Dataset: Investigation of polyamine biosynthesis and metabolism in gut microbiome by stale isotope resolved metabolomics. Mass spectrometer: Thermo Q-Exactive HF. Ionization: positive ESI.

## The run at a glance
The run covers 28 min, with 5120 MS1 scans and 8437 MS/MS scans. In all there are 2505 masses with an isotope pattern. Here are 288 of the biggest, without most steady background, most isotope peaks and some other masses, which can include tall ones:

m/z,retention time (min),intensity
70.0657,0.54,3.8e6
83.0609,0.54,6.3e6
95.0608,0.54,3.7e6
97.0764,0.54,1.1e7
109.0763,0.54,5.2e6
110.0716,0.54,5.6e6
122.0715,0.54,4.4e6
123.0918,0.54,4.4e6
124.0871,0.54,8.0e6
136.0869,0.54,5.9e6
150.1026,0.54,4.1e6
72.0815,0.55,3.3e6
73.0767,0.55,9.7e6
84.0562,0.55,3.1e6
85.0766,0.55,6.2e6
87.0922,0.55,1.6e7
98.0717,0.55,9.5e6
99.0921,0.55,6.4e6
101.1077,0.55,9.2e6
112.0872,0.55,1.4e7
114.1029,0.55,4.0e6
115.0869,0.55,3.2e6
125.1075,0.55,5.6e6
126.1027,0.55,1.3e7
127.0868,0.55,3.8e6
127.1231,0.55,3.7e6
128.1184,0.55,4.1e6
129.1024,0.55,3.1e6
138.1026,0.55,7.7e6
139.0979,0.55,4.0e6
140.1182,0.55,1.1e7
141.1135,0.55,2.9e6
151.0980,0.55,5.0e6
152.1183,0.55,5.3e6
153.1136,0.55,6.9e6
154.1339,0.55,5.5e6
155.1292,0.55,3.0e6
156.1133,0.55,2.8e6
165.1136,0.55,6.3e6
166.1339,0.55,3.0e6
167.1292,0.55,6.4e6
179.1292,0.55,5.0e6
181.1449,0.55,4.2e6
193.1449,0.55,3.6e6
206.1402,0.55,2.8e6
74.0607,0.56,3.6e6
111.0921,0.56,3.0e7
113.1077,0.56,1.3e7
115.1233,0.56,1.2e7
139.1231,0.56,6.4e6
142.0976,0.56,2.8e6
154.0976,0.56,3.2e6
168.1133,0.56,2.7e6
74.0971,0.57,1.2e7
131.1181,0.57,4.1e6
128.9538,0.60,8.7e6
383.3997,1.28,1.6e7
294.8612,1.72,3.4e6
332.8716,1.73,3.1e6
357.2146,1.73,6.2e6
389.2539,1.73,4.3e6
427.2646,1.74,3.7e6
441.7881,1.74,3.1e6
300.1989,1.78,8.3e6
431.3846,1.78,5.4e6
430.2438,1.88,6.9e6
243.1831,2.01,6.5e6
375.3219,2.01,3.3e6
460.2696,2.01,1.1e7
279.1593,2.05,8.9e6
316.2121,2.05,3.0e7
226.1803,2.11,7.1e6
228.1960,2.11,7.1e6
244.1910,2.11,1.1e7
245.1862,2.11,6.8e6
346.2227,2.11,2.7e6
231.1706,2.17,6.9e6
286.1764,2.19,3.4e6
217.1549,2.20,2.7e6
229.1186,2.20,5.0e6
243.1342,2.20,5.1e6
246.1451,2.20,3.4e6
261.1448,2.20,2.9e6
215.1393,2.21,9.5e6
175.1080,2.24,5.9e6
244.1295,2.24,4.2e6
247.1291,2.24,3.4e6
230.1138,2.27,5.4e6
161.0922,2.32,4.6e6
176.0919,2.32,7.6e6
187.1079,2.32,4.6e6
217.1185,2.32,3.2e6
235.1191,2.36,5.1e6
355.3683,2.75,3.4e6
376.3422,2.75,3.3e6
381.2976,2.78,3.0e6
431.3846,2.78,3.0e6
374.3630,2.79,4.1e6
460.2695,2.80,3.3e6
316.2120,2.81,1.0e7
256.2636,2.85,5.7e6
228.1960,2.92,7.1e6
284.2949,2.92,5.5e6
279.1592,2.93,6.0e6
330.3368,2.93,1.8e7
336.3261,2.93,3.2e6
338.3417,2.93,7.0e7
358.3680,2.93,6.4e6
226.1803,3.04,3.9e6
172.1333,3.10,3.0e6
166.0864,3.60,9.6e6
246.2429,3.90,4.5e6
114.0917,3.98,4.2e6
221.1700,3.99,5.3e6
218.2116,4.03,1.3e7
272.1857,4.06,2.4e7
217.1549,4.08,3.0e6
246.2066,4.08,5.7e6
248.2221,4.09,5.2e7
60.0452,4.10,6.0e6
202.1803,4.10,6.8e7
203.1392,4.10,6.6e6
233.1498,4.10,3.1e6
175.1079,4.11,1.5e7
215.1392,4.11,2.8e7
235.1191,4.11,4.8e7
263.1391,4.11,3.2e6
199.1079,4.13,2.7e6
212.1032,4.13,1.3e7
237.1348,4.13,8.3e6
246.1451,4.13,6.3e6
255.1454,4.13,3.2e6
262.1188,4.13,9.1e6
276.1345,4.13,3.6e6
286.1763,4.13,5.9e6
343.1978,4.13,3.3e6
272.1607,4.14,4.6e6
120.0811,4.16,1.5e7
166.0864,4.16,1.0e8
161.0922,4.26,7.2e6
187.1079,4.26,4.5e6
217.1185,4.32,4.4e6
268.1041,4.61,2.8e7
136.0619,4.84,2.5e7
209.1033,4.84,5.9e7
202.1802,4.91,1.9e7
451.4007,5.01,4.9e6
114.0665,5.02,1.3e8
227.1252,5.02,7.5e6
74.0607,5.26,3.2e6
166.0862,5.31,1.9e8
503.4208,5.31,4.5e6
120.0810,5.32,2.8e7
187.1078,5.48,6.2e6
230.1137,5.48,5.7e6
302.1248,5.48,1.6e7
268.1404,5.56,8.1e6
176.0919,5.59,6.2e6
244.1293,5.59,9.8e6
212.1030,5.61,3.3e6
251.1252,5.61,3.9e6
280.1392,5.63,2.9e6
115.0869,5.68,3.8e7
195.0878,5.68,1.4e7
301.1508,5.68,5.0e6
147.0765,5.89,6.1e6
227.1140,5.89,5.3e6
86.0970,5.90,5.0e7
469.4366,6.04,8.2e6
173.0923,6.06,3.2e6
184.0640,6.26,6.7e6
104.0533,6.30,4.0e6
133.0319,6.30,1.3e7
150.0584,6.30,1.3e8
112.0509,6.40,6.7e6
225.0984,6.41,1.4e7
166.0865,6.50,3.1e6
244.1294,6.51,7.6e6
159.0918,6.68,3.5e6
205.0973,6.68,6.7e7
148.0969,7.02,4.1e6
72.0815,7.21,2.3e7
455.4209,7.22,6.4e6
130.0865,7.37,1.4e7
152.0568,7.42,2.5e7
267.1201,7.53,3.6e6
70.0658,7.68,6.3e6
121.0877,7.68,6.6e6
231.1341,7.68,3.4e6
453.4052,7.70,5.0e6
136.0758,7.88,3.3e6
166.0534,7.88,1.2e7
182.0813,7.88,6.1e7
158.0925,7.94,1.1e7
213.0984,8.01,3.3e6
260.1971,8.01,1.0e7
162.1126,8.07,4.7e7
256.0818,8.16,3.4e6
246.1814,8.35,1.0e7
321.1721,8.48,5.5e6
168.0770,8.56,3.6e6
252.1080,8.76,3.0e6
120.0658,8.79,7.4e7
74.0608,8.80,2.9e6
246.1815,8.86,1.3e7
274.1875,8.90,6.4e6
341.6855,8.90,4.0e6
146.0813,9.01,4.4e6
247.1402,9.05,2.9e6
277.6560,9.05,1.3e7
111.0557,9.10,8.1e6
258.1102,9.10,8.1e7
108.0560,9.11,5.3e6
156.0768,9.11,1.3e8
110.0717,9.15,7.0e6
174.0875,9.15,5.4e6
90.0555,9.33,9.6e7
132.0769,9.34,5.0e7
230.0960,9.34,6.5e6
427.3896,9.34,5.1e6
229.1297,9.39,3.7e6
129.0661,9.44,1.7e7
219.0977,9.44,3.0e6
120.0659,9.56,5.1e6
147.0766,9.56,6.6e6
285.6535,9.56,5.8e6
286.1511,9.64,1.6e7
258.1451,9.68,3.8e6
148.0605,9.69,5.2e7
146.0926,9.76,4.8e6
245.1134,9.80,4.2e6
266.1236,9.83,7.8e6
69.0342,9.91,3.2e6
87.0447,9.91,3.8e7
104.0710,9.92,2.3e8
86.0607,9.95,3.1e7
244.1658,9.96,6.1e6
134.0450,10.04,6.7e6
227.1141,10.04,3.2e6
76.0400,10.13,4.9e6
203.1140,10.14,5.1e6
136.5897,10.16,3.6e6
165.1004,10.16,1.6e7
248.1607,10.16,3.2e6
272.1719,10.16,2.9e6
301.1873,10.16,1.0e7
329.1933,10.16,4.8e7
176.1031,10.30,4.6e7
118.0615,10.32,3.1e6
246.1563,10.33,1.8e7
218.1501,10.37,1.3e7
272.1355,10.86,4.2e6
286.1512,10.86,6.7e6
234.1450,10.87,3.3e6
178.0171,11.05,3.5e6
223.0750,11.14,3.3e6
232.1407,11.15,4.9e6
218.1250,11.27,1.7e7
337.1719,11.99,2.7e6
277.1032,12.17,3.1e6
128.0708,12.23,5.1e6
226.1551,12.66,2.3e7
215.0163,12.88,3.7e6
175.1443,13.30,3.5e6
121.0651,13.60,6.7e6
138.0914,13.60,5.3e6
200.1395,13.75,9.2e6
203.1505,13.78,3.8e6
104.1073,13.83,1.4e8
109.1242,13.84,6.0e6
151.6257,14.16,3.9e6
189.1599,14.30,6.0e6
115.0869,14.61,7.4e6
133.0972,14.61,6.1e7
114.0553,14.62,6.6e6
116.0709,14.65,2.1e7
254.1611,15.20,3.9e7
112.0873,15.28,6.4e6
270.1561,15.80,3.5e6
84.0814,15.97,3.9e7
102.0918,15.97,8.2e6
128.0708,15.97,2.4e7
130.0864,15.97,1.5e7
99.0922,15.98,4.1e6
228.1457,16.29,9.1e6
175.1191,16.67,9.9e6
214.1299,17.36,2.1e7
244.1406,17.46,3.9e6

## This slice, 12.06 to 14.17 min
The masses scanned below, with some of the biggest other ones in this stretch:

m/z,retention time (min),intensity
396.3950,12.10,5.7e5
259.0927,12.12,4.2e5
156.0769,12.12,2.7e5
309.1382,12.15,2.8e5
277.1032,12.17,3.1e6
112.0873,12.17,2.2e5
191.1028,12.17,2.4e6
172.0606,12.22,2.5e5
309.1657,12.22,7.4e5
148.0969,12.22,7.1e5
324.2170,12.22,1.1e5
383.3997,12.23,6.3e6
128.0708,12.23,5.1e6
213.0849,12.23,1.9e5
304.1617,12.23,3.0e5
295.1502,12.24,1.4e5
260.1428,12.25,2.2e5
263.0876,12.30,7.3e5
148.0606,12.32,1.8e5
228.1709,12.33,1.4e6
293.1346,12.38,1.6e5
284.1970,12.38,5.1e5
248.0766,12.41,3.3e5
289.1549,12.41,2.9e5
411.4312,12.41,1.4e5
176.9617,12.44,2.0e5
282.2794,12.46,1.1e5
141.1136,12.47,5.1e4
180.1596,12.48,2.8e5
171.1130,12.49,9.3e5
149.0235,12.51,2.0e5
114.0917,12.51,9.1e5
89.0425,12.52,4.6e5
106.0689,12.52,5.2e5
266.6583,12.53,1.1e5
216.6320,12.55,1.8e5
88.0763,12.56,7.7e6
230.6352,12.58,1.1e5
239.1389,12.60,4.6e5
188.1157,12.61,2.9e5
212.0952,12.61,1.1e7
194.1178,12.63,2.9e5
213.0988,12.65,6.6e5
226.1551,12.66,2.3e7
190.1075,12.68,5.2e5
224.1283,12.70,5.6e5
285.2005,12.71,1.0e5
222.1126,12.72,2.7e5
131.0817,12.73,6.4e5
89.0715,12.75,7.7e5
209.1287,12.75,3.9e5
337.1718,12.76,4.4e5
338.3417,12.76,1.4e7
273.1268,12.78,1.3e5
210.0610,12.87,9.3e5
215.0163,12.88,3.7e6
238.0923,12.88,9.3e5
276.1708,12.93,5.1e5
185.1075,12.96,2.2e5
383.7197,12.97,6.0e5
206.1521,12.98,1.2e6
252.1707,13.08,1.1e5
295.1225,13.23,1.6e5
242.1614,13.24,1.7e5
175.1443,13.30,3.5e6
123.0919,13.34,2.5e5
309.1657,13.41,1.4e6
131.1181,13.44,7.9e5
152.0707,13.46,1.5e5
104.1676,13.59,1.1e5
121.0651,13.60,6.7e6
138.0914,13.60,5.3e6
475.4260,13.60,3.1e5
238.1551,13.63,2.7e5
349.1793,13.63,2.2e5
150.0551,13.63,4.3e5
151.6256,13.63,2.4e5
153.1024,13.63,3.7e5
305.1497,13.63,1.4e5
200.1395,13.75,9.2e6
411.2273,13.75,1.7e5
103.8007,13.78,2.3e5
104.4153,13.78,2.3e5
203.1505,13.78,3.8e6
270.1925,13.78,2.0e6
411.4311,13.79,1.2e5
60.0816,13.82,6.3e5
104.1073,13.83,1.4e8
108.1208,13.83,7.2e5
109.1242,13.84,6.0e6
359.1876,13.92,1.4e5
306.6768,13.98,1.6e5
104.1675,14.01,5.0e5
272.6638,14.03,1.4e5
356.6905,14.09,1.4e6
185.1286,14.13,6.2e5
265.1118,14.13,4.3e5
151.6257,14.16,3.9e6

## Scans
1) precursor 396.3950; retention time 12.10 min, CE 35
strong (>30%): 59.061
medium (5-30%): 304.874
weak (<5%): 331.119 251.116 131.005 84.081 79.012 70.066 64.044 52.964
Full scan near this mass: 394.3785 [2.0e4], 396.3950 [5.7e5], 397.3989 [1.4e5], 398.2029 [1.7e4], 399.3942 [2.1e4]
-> Ion formula probably C24H50N3O+. Another ion of the same compound would help confirm this. Confidence 0.81.
Peak assignments: 84.081 = C5H10N+ | 59.061 = C2H7N2+

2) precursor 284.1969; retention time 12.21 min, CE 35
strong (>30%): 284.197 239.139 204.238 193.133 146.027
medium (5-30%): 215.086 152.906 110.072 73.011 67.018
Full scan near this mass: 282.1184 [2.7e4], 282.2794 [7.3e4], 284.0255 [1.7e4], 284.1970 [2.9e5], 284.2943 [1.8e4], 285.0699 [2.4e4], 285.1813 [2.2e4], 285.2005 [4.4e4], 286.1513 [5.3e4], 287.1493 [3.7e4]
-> Ion formula probably C14H26N3O3+. A better scan would help confirm this.

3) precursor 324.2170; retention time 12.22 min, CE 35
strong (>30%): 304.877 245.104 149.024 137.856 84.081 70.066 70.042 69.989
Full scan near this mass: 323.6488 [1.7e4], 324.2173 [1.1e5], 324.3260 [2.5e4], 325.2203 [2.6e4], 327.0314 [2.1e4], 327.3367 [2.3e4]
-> Ion formula probably C18H30NO4+. Confidence 0.75.
Peak assignments: 149.024 = C8H5O3+

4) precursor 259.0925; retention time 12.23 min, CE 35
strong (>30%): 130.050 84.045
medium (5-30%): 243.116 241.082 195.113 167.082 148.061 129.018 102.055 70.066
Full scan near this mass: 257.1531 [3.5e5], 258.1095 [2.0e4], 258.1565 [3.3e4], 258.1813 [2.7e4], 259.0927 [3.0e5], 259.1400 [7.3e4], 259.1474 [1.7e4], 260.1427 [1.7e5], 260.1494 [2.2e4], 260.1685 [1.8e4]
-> [M+H-H2O]+ of C10H16N2O7; a weak lead is Glu-glu, NC(CCC(=O)O)C(=O)NC(CCC(=O)O)C(=O)O or something close to it. Confidence 0.52. Likely class: Carboxylic acids and derivatives.
Peak assignments: 241.082 = C10H13N2O5+ (loss of H2O) | 167.082 = C8H11N2O2+ (loss of C2H4O4) | 148.061 = C5H10NO4+ | 130.050 = C5H8NO3+ | 129.018 = C5H5O4+ | 102.055 = C4H8NO2+ | 84.045 = C4H6NO+ | 70.066 = C4H8N+

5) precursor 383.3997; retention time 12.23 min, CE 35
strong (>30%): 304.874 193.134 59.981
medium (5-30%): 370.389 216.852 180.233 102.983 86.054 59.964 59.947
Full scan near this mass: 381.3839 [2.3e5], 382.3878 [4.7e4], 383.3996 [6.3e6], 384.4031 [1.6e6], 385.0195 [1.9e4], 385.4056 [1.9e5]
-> Ion formula probably C24H51N2O+. Another ion of the same compound would help confirm this. Some main peaks are unassigned, so the spectrum may be mixed.

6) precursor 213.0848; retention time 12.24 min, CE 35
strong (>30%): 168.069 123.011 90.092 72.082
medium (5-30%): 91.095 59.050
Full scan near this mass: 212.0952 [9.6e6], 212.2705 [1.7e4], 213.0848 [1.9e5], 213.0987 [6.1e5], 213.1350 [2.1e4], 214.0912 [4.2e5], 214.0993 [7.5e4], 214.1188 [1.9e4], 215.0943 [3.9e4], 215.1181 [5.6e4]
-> Small ions: 90.092 C4H12NO+, 72.082 C4H10N+. The spectrum may be mixed.

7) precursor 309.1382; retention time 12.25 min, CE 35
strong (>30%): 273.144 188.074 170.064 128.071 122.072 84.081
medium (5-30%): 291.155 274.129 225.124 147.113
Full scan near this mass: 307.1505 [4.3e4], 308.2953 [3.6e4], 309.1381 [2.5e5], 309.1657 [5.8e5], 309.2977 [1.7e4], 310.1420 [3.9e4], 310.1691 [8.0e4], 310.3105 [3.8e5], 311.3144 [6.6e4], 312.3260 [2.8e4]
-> [M]+ of C14H21N4O2S; best candidate, uncertain: Cc1ncc(C[n+]2c(CCO)sc(CCO)c2C)c(N)n1. Confidence 0.52. Likely class: Diazines. The spectrum may be mixed.
Peak assignments: 188.074 = C8H14NO2S+ | 170.064 = C8H12NOS+ | 147.113 = C6H15N2O2+ | 128.071 = C6H10NO2+ | 122.072 = C6H8N3+ | 84.081 = C5H10N+
Possible structures for C14H21N4O2S [M]+ (probability): Cc1ncc(C[n+]2c(CCO)sc(CCO)c2C)c(N)n1: 52% | Cc1ncc(C[n+]2c(C(C)O)sc(CCO)c2C)c(N)n1: 6% | other: 42%

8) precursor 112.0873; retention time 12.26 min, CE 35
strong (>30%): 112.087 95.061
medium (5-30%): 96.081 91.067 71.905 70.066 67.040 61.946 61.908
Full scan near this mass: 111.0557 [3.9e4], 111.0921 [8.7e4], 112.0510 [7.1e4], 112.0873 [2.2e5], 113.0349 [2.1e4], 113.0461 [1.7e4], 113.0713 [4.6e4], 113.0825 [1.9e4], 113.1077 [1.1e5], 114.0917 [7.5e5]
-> Ion formula probably C5H10N3+. Another ion of the same compound would help confirm this. Confidence 0.81.
Peak assignments: 112.087 = precursor | 95.061 = C5H7N2+ (loss of NH3) | 70.066 = C4H8N+ (loss of CH2N2)

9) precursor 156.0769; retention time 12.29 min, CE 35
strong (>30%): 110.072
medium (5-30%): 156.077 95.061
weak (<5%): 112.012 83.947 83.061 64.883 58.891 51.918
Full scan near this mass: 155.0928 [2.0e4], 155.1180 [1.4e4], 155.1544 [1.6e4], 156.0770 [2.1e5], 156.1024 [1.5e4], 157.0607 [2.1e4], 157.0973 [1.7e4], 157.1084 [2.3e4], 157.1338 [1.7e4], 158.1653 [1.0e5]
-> [M+H]+ of C6H9N3O2, probably histidine, NC(Cc1c[nH]cn1)C(=O)O. Confidence 0.89. Likely class: Carboxylic acids and derivatives.
Peak assignments: 156.077 = precursor | 110.072 = C5H8N3+ histidine immonium | 95.061 = C5H7N2+ (loss of CH3NO2)
Possible structures for C6H9N3O2 [M+H]+ (probability): histidine, NC(Cc1c[nH]cn1)C(=O)O: 89% | other: 11%

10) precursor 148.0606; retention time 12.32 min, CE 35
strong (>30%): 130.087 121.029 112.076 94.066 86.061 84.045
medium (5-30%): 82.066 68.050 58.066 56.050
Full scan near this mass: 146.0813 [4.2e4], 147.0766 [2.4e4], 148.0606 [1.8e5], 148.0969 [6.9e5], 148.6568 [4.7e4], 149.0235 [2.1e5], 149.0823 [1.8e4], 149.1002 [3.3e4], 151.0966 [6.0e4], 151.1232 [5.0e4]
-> Composition C5H10NO4+; not identified further. Possibly formed in the source. The spectrum may be mixed.

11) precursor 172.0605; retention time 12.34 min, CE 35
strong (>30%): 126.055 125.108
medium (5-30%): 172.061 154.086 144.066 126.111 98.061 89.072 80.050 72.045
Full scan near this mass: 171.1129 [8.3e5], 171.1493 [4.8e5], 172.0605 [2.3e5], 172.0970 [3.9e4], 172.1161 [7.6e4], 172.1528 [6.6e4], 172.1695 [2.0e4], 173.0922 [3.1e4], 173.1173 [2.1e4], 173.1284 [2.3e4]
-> Ion formula probably C7H10NO4+. The spectrum may be mixed.

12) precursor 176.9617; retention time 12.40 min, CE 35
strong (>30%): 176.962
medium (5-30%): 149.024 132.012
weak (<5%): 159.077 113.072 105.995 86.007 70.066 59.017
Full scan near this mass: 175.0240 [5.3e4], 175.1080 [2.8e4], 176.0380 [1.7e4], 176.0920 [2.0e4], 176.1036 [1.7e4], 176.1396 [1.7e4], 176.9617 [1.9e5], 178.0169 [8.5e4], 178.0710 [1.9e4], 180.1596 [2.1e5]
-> No confident match or formula.

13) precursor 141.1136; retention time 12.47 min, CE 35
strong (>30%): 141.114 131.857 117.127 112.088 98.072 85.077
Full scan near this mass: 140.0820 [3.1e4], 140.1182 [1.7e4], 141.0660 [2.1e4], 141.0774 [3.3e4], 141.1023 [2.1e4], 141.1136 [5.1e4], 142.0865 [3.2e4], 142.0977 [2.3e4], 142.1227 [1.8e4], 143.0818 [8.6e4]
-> [M+H]+ of C6H12N4; a weak lead is Methenamine, C1N2CN3CN1CN(C2)C3 or something close to it. Confidence 0.64. The spectrum may be mixed.
Peak assignments: 141.114 = precursor | 112.088 = C5H10N3+ (loss of CH3N) | 98.072 = C4H8N3+ (loss of C2H5N) | 85.077 = C4H9N2+ (loss of C2H4N2)
Possible structures for C6H12N4 [M+H]+ (probability): Methenamine, C1N2CN3CN1CN(C2)C3: 48% | 1,3,5,7-tetrazatricyclo[5.1.1.13,5]decane, C1N2CN1CN1CN(C1)C2: 36% | 1,3,5-triazatricyclo[3.3.1.03,7]nonan-7-amine, NC12CN3CN(CN1C3)C2: 4% | other: 12%

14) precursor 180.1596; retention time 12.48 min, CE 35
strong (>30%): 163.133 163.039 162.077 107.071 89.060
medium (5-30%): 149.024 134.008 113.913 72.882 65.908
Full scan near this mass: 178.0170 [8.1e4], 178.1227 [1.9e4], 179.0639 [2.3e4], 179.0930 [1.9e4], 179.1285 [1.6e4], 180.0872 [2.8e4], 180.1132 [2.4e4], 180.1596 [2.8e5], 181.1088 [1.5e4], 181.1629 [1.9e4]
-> Composition C8H22NO3+; not identified further.

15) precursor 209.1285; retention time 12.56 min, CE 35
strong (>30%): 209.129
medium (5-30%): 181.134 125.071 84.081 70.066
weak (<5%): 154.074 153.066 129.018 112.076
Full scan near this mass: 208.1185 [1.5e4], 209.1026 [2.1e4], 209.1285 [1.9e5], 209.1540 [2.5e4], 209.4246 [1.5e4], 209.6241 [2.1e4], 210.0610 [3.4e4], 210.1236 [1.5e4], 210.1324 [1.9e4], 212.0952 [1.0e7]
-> Composition C11H17N2O2+; not identified further. Confidence 0.99. Likely class: Carboxylic acids and derivatives.
Peak assignments: 209.129 = precursor | 181.134 = C10H17N2O+ (loss of CO) | 154.074 = C7H10N2O2+• | 153.066 = C7H9N2O2+ (loss of C4H8) | 125.071 = C6H9N2O+ (loss of C5H8O) | 112.076 = C6H10NO+ (loss of C5H7NO) | 84.081 = C5H10N+ | 70.066 = C4H8N+

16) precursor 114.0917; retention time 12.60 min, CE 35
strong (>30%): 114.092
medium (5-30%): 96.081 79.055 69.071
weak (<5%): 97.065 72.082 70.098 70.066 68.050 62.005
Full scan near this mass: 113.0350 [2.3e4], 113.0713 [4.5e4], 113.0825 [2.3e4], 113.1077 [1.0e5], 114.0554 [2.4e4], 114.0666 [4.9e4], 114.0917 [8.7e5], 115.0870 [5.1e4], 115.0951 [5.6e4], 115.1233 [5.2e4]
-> Composition C6H12NO+; not identified further. Confidence 1.00.
Peak assignments: 114.092 = precursor | 97.065 = C6H9O+ (loss of NH3) | 96.081 = C6H10N+ (loss of H2O) | 79.055 = C6H7+ (loss of H2O + NH3) | 72.082 = C4H10N+ (loss of C2H2O) | 70.066 = C4H8N+ (loss of C2H4O) | 69.071 = C5H9+ (loss of CH3NO) | 68.050 = C4H6N+ (loss of C2H6O)

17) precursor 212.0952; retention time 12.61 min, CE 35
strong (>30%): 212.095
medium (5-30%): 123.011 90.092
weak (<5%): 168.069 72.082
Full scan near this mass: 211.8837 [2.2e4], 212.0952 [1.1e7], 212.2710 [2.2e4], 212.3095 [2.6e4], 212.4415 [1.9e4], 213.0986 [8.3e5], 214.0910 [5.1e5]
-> Composition C7H18NO4S+; not identified further. Confidence 1.00. Likely class: Organic sulfonic acids and derivatives.
Peak assignments: 212.095 = precursor | 168.069 = C5H14NO3S+ (loss of C2H4O) | 123.011 = C3H7O3S+ (loss of C4H11NO) | 90.092 = C4H12NO+ | 72.082 = C4H10N+

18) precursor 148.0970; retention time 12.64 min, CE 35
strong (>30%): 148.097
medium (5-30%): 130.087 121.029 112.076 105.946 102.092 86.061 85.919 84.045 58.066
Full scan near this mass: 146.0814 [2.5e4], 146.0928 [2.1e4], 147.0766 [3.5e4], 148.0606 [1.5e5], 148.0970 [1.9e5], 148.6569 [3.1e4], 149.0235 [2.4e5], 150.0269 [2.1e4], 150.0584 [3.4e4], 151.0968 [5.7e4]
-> Composition C6H14NO3+; not identified further. Confidence 1.00.
Peak assignments: 148.097 = precursor | 130.087 = C6H12NO2+ (loss of H2O) | 112.076 = C6H10NO+ (loss of 2 H2O) | 102.092 = C5H12NO+ (loss of CH2O2) | 86.061 = C4H8NO+ (loss of C2H6O2) | 84.045 = C4H6NO+ | 58.066 = C3H8N+ (loss of C3H6O3)

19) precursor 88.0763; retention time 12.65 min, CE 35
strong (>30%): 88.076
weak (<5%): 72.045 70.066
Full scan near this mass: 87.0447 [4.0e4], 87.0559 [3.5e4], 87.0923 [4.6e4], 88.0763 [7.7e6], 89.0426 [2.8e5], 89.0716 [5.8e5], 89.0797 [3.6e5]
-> Likely formula C4H9NO ([M+H]+, ion C4H10NO+). Confidence 0.83.
Peak assignments: 88.076 = precursor | 72.045 = C3H6NO+ (loss of CH4) | 70.066 = C4H8N+ (loss of H2O)

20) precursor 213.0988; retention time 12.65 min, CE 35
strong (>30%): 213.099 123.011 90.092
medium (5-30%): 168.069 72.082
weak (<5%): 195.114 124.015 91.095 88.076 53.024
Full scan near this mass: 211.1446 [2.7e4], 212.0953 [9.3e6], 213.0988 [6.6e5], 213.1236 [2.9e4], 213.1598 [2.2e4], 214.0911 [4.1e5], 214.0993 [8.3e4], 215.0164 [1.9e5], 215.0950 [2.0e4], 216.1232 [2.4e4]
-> Composition C7H18NO4S+; not identified further. What was isolated is the M+1 isotope of that ion. Confidence 0.98.

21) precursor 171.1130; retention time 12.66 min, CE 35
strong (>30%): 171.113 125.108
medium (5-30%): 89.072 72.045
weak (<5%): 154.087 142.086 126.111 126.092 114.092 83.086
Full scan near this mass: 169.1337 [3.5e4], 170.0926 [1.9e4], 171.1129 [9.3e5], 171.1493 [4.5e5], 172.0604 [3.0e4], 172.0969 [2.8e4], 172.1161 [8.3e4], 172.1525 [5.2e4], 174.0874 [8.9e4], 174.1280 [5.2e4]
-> Composition C8H15N2O2+; not identified further. Confidence 0.99.
Peak assignments: 171.113 = precursor | 154.087 = C8H12NO2+ (loss of NH3) | 126.092 = C7H12NO+ (loss of CH3NO) | 125.108 = C7H13N2+ (loss of CH2O2) | 89.072 = C3H9N2O+ (loss of C5H6O) | 83.086 = C6H11+ (loss of C2H4N2O2) | 72.045 = C3H6NO+ (loss of C5H9NO)

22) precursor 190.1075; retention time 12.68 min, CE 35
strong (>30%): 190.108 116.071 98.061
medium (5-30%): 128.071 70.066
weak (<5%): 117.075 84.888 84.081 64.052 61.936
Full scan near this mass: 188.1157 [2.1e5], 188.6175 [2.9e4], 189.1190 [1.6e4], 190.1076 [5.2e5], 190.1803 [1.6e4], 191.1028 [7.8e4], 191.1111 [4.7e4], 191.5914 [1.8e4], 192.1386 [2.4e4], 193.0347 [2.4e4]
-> Composition C8H16NO4+; not identified further. Confidence 1.00. Likely class: Carboxylic acids and derivatives.
Peak assignments: 190.108 = precursor | 128.071 = C6H10NO2+ (loss of C2H6O2) | 116.071 = C5H10NO2+ (loss of C3H6O2) | 98.061 = C5H8NO+ (loss of C3H8O3) | 70.066 = C4H8N+

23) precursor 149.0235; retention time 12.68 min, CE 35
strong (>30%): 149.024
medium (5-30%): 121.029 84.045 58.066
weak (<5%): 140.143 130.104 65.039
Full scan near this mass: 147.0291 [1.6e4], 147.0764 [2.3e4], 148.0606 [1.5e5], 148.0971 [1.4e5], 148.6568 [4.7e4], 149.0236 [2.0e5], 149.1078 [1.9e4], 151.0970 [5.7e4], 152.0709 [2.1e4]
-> Composition C8H5O3+; not identified further. Confidence 1.00.
Peak assignments: 149.024 = precursor | 121.029 = C7H5O2+ (loss of CO) | 65.039 = C5H5+ (loss of C3O3)

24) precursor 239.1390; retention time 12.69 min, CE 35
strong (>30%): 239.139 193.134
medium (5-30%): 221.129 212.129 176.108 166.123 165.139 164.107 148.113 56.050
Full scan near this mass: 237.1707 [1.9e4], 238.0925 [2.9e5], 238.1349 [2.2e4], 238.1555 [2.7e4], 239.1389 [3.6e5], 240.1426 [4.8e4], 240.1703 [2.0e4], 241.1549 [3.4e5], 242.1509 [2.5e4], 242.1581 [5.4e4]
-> Composition C12H19N2O3+; not identified further. Confidence 0.98. Likely class: Carboxylic acids and derivatives.
Peak assignments: 239.139 = precursor | 221.129 = C12H17N2O2+ (loss of H2O) | 212.129 = C11H18NO3+ (loss of HCN) | 193.134 = C11H17N2O+ (loss of CH2O2) | 176.108 = C11H14NO+ (loss of CH5NO2) | 166.123 = C10H16NO+ (loss of C2H3NO2) | 165.139 = C10H17N2+ (loss of C2H2O3) | 164.107 = C10H14NO+ (loss of C2H5NO2) | 148.113 = C10H14N+ (loss of C2H5NO3) | 56.050 = C3H6N+

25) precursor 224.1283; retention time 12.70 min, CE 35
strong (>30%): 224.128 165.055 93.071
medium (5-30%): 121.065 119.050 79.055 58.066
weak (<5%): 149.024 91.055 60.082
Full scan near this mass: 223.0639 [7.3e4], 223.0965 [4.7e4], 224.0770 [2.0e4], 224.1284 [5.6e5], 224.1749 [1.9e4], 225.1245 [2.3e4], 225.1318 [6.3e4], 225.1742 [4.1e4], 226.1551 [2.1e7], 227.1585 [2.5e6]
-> Composition C12H18NO3+; not identified further. Confidence 1.00.
Peak assignments: 224.128 = precursor | 165.055 = C9H9O3+ (loss of C3H9N) | 121.065 = C8H9O+ | 119.050 = C8H7O+ | 93.071 = C7H9+ | 91.055 = C7H7+ | 79.055 = C6H7+ | 60.082 = C3H10N+ | 58.066 = C3H8N+
Possible structures for C12H18NO3 [M]+ (probability): tyrosine betaine, C[N+](C)(C)C(Cc1ccc(O)cc1)C(=O)O: 10% | C[N+](C)(C)CC(OC(=O)O)c1ccccc1 (in silico): 5% | other: 85%

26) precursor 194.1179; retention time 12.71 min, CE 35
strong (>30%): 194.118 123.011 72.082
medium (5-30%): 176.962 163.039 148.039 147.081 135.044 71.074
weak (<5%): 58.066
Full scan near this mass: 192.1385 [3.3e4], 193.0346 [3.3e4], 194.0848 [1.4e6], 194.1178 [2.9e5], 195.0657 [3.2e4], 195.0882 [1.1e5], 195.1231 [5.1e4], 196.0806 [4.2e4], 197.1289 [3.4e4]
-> Composition C11H16NO2+; not identified further. Confidence 1.00.
Peak assignments: 194.118 = precursor | 147.081 = C10H11O+ (loss of CH5NO) | 135.044 = C8H7O2+ (loss of C3H9N) | 72.082 = C4H10N+ | 58.066 = C3H8N+

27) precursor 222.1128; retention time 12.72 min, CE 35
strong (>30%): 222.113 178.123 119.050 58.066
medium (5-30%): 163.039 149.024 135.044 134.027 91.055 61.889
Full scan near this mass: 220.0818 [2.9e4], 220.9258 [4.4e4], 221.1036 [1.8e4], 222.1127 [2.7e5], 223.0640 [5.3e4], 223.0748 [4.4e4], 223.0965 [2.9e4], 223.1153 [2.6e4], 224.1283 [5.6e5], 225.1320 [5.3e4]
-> Composition C12H16NO3+; not identified further. Confidence 1.00.
Peak assignments: 222.113 = precursor | 178.123 = C11H16NO+ (loss of CO2) | 163.039 = C9H7O3+ (loss of C3H9N) | 149.024 = C8H5O3+ (loss of C4H11N) | 135.044 = C8H7O2+ (loss of C4H9NO) | 119.050 = C8H7O+ | 91.055 = C7H7+ | 58.066 = C3H8N+
Possible structures for C12H16NO3 [M]+ (probability): C[N+](C)(C)CC(=O)c1ccc(C(=O)O)cc1 (in silico): 9% | C[N+](C)(C)C(C(=O)O)C(=O)c1ccccc1 (in silico): 7% | other: 84%

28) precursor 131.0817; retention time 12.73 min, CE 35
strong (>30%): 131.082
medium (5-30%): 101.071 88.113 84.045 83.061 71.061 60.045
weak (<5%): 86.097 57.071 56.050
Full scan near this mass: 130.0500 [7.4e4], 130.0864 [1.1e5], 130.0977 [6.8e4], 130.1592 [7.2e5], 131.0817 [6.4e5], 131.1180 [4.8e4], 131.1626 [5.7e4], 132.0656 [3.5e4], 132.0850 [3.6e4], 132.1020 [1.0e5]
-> Composition C5H11N2O2+; not identified further. Confidence 0.94.
Peak assignments: 131.082 = precursor | 101.071 = C4H9N2O+ (loss of CH2O) | 84.045 = C4H6NO+ (loss of CH5NO) | 83.061 = C4H7N2+ (loss of CH4O2) | 71.061 = C3H7N2+ (loss of C2H4O2) | 60.045 = C2H6NO+ (loss of C3H5NO) | 57.071 = C4H9+ (loss of CH2N2O2) | 56.050 = C3H6N+ (loss of C2H5NO2)

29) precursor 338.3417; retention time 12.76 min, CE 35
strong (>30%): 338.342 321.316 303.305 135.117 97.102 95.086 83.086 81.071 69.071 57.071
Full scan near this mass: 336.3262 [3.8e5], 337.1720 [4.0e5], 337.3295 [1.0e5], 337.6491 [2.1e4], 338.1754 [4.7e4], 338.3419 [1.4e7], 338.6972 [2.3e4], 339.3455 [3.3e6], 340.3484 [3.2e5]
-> [M+H]+ of FA 22:1 amide, C22H43NO; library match, given at the level the spectrum supports. Class: fatty acid amide.
Peak assignments: 338.342 = precursor | 321.316 = C22H41O+ (loss of NH3) | 303.305 = C22H39+ (loss of H2O + NH3) | 135.117 = C10H15+ | 97.102 = C7H13+ | 95.086 = C7H11+ | 83.086 = C6H11+ | 81.071 = C6H9+ | 69.071 = C5H9+ | 57.071 = C4H9+

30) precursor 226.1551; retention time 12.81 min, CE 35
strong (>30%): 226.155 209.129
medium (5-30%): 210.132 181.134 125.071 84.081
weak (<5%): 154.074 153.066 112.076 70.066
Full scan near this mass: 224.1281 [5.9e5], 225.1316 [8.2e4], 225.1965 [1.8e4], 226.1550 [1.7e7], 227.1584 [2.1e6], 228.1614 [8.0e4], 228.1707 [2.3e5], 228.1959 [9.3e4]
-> Likely formula C11H19N3O2 ([M+H]+, ion C11H20N3O2+). Confidence 0.98. Likely class: Carboxylic acids and derivatives.
Peak assignments: 226.155 = precursor | 209.129 = C11H17N2O2+ (loss of NH3) | 181.134 = C10H17N2O+ (loss of CH3NO) | 125.071 = C6H9N2O+ | 84.081 = C5H10N+
Possible structures for C11H19N3O2 [M+H]+ (probability): NCCCCC1NC(=O)C2CCCN2C1=O: 40% | other: 60%

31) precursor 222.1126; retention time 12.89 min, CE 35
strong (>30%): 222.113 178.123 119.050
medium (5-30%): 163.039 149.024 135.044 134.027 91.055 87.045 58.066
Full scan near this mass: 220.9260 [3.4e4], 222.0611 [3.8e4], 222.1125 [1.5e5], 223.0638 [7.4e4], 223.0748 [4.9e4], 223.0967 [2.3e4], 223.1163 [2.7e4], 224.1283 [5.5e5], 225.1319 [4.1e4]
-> Composition C12H16NO3+; not identified further. Confidence 1.00.
Peak assignments: 222.113 = precursor | 178.123 = C11H16NO+ (loss of CO2) | 163.039 = C9H7O3+ (loss of C3H9N) | 149.024 = C8H5O3+ (loss of C4H11N) | 135.044 = C8H7O2+ (loss of C4H9NO) | 119.050 = C8H7O+ | 91.055 = C7H7+ | 87.045 = C4H7O2+ | 58.066 = C3H8N+
Possible structures for C12H16NO3 [M]+ (probability): C[N+](C)(C)CC(=O)c1ccc(C(=O)O)cc1 (in silico): 9% | C[N+](C)(C)C(C(=O)O)C(=O)c1ccccc1 (in silico): 7% | other: 84%

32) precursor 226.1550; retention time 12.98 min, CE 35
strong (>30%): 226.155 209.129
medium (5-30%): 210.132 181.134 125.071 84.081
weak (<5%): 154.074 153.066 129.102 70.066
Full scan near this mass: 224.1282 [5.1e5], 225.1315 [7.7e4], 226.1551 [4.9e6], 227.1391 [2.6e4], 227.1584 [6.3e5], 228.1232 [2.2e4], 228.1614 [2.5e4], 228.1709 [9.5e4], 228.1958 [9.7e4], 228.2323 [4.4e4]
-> Likely formula C11H19N3O2 ([M+H]+, ion C11H20N3O2+). Confidence 0.98. Likely class: Carboxylic acids and derivatives.
Peak assignments: 226.155 = precursor | 209.129 = C11H17N2O2+ (loss of NH3) | 181.134 = C10H17N2O+ (loss of CH3NO) | 125.071 = C6H9N2O+ | 84.081 = C5H10N+ | 70.066 = C4H8N+
Possible structures for C11H19N3O2 [M+H]+ (probability): NCCCCC1NC(=O)C2CCCN2C1=O: 40% | other: 60%

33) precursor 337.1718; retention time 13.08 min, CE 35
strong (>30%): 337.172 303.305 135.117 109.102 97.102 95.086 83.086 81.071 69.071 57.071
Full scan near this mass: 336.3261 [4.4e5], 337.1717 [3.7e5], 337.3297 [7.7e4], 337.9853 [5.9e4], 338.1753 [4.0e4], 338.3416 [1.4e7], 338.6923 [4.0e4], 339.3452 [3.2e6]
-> Ranked ion formulas (unconfirmed): C12H25N4O7+ 0.61. The first would be C12H24N4O7 as [M+H]+. Under C12H25N4O7+: fragments: 135.117 C10H15+, 109.102 C8H13+, 97.102 C7H13+, 95.086 C7H11+, 83.086 C6H11+, 81.071 C6H9+, 69.071 C5H9+, 57.071 C4H9+.

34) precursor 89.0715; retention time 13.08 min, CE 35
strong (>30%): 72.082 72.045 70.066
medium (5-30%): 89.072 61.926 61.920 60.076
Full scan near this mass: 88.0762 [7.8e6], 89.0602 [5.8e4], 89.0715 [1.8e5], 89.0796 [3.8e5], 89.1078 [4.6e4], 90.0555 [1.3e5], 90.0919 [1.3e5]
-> Likely formula C3H8N2O ([M+H]+, ion C3H9N2O+). Confidence 0.84. The spectrum may be mixed.
Peak assignments: 89.072 = precursor | 72.045 = C3H6NO+ (loss of NH3)
Possible structures for C3H8N2O [M+H]+ (probability): 1,1-Dimethylurea, CN(C)C(N)=O: 8% | beta-alaninamide, NCCC(N)=O: 6% | alaninamide, CC(N)C(N)=O: 4% | other: 82%

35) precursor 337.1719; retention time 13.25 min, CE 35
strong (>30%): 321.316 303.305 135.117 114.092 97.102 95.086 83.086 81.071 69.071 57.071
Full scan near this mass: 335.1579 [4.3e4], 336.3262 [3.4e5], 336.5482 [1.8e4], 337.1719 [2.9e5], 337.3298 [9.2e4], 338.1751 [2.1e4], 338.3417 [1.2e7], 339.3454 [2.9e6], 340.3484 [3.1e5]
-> Ranked ion formulas (unconfirmed): C12H25N4O7+ 0.58. The first would be C12H24N4O7 as [M+H]+. Under C12H25N4O7+: fragments: 135.117 C10H15+, 114.092 C6H12NO+, 97.102 C7H13+, 95.086 C7H11+, 83.086 C6H11+, 81.071 C6H9+, 69.071 C5H9+, 57.071 C4H9+.

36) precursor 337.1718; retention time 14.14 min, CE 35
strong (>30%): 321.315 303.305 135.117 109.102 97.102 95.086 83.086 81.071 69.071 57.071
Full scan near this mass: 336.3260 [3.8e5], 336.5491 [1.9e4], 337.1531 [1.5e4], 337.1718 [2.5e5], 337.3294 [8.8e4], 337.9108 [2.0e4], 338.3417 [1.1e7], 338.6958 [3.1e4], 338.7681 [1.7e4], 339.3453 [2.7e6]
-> Ranked ion formulas (unconfirmed): C12H25N4O7+ 0.35. Small ions: 135.117 C10H15+, 109.102 C8H13+, 97.102 C7H13+, 95.086 C7H11+, 83.086 C6H11+, 81.071 C6H9+, 69.071 C5H9+.

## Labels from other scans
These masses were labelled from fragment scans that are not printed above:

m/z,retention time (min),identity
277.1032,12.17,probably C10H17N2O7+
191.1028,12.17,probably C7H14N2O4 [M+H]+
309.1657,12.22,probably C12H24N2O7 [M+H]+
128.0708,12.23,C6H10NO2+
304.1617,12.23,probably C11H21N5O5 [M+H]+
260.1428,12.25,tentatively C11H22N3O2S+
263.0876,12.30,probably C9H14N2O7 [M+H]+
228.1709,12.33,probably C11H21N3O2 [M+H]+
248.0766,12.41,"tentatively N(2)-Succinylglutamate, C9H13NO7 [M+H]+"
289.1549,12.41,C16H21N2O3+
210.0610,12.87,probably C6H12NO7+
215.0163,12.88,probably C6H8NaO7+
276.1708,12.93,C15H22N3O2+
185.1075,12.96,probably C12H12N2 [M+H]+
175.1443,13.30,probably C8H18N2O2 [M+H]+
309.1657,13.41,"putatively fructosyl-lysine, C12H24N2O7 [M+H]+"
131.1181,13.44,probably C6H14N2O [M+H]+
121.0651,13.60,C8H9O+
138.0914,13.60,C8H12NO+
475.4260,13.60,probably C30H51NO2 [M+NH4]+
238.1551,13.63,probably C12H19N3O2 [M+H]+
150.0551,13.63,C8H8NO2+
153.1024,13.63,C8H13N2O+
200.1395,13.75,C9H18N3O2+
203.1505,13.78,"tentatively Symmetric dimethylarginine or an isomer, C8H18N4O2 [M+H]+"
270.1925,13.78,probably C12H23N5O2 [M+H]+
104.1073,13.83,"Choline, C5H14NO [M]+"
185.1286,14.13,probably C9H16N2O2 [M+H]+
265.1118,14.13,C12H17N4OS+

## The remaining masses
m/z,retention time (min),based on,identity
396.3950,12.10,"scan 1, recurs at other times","tentatively C24H50N3O+ (perhaps background, or a peak's tail)"
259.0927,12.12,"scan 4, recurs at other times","tentatively Glu-glu or an isomer, C10H16N2O7 [M+H-H2O]+ (perhaps background, or a peak's tail)"
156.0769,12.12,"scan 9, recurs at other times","likely histidine, C6H9N3O2 [M+H]+ (perhaps background, or a peak's tail)"
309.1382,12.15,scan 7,"tentatively Cc1ncc(C[n+]2c(CCO)sc(CCO)c2C)c(N)n1, C14H21N4O2S [M]+ (the spectrum may be mixed)"
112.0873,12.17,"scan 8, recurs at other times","tentatively C5H10N3+ (perhaps background, or a peak's tail)"
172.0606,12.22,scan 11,tentatively C7H10NO4+ (the spectrum may be mixed)
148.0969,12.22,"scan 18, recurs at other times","C6H14NO3+ (perhaps background, or a peak's tail)"
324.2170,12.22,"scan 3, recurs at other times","tentatively C18H30NO4+ (perhaps background, or a peak's tail)"
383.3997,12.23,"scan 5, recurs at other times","tentatively C24H51N2O+ (the spectrum may be mixed) (perhaps background, or a peak's tail)"
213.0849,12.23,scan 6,unknown
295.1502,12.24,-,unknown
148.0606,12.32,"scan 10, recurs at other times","probably C5H10NO4+ (the spectrum may be mixed) (perhaps background, or a peak's tail)"
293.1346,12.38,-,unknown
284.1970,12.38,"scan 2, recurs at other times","tentatively C14H26N3O3+ (perhaps background, or a peak's tail)"
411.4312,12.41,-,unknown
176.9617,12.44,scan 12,unknown
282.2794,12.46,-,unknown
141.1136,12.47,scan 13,"tentatively Methenamine or an isomer, C6H12N4 [M+H]+ (the spectrum may be mixed), usually a lab contaminant"
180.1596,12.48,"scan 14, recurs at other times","probably C8H22NO3+ (perhaps background, or a peak's tail)"
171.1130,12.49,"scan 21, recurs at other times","C8H15N2O2+ (perhaps background, or a peak's tail)"
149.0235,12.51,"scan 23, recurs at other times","C8H5O3+ (perhaps background, or a peak's tail)"
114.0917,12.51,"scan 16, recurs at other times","C6H12NO+ (perhaps background, or a peak's tail)"
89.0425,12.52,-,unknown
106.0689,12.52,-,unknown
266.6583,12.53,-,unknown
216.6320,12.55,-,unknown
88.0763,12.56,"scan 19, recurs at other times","probably C4H9NO [M+H]+ (perhaps background, or a peak's tail)"
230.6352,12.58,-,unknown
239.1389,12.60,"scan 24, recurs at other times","C12H19N2O3+ (perhaps background, or a peak's tail)"
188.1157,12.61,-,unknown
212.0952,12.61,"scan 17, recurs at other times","C7H18NO4S+ (perhaps background, or a peak's tail)"
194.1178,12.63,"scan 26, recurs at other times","C11H16NO2+ (perhaps background, or a peak's tail)"
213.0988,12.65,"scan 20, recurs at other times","perhaps an isotope peak of C7H18NO4S+ (perhaps background, or a peak's tail)"
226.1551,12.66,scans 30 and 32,probably C11H19N3O2 [M+H]+
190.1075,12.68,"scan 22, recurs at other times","C8H16NO4+ (perhaps background, or a peak's tail)"
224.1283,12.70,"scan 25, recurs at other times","C12H18NO3+ (perhaps background, or a peak's tail)"
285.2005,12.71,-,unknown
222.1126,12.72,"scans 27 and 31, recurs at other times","C12H16NO3+ (perhaps background, or a peak's tail)"
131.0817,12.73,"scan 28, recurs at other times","C5H11N2O2+ (perhaps background, or a peak's tail)"
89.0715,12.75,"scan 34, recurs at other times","probably C3H8N2O [M+H]+ (the spectrum may be mixed) (perhaps background, or a peak's tail)"
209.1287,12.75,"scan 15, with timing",probably [M+H-NH3]+ of the molecule that gives 226.1551 (C11H19N3O2)
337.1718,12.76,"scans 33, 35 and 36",unknown
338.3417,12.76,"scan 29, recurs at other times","putatively FA 22:1 amide, C22H43NO [M+H]+, usually a lab contaminant (perhaps background, or a peak's tail)"
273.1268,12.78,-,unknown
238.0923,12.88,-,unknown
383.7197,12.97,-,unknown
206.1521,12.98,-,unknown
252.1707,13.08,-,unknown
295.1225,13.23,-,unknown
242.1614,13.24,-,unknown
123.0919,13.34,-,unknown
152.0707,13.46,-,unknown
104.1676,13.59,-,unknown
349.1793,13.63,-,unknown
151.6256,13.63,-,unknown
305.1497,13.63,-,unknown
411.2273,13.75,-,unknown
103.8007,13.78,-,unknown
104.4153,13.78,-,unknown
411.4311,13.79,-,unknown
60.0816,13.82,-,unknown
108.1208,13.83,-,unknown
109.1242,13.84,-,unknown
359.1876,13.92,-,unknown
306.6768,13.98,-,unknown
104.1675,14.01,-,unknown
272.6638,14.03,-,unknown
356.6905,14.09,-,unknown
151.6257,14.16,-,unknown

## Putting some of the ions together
- At 12.66 min, 2 masses probably come from one molecule, C11H19N3O2: 226.1551 [M+H]+ and 209.1287 [M+H-NH3]+.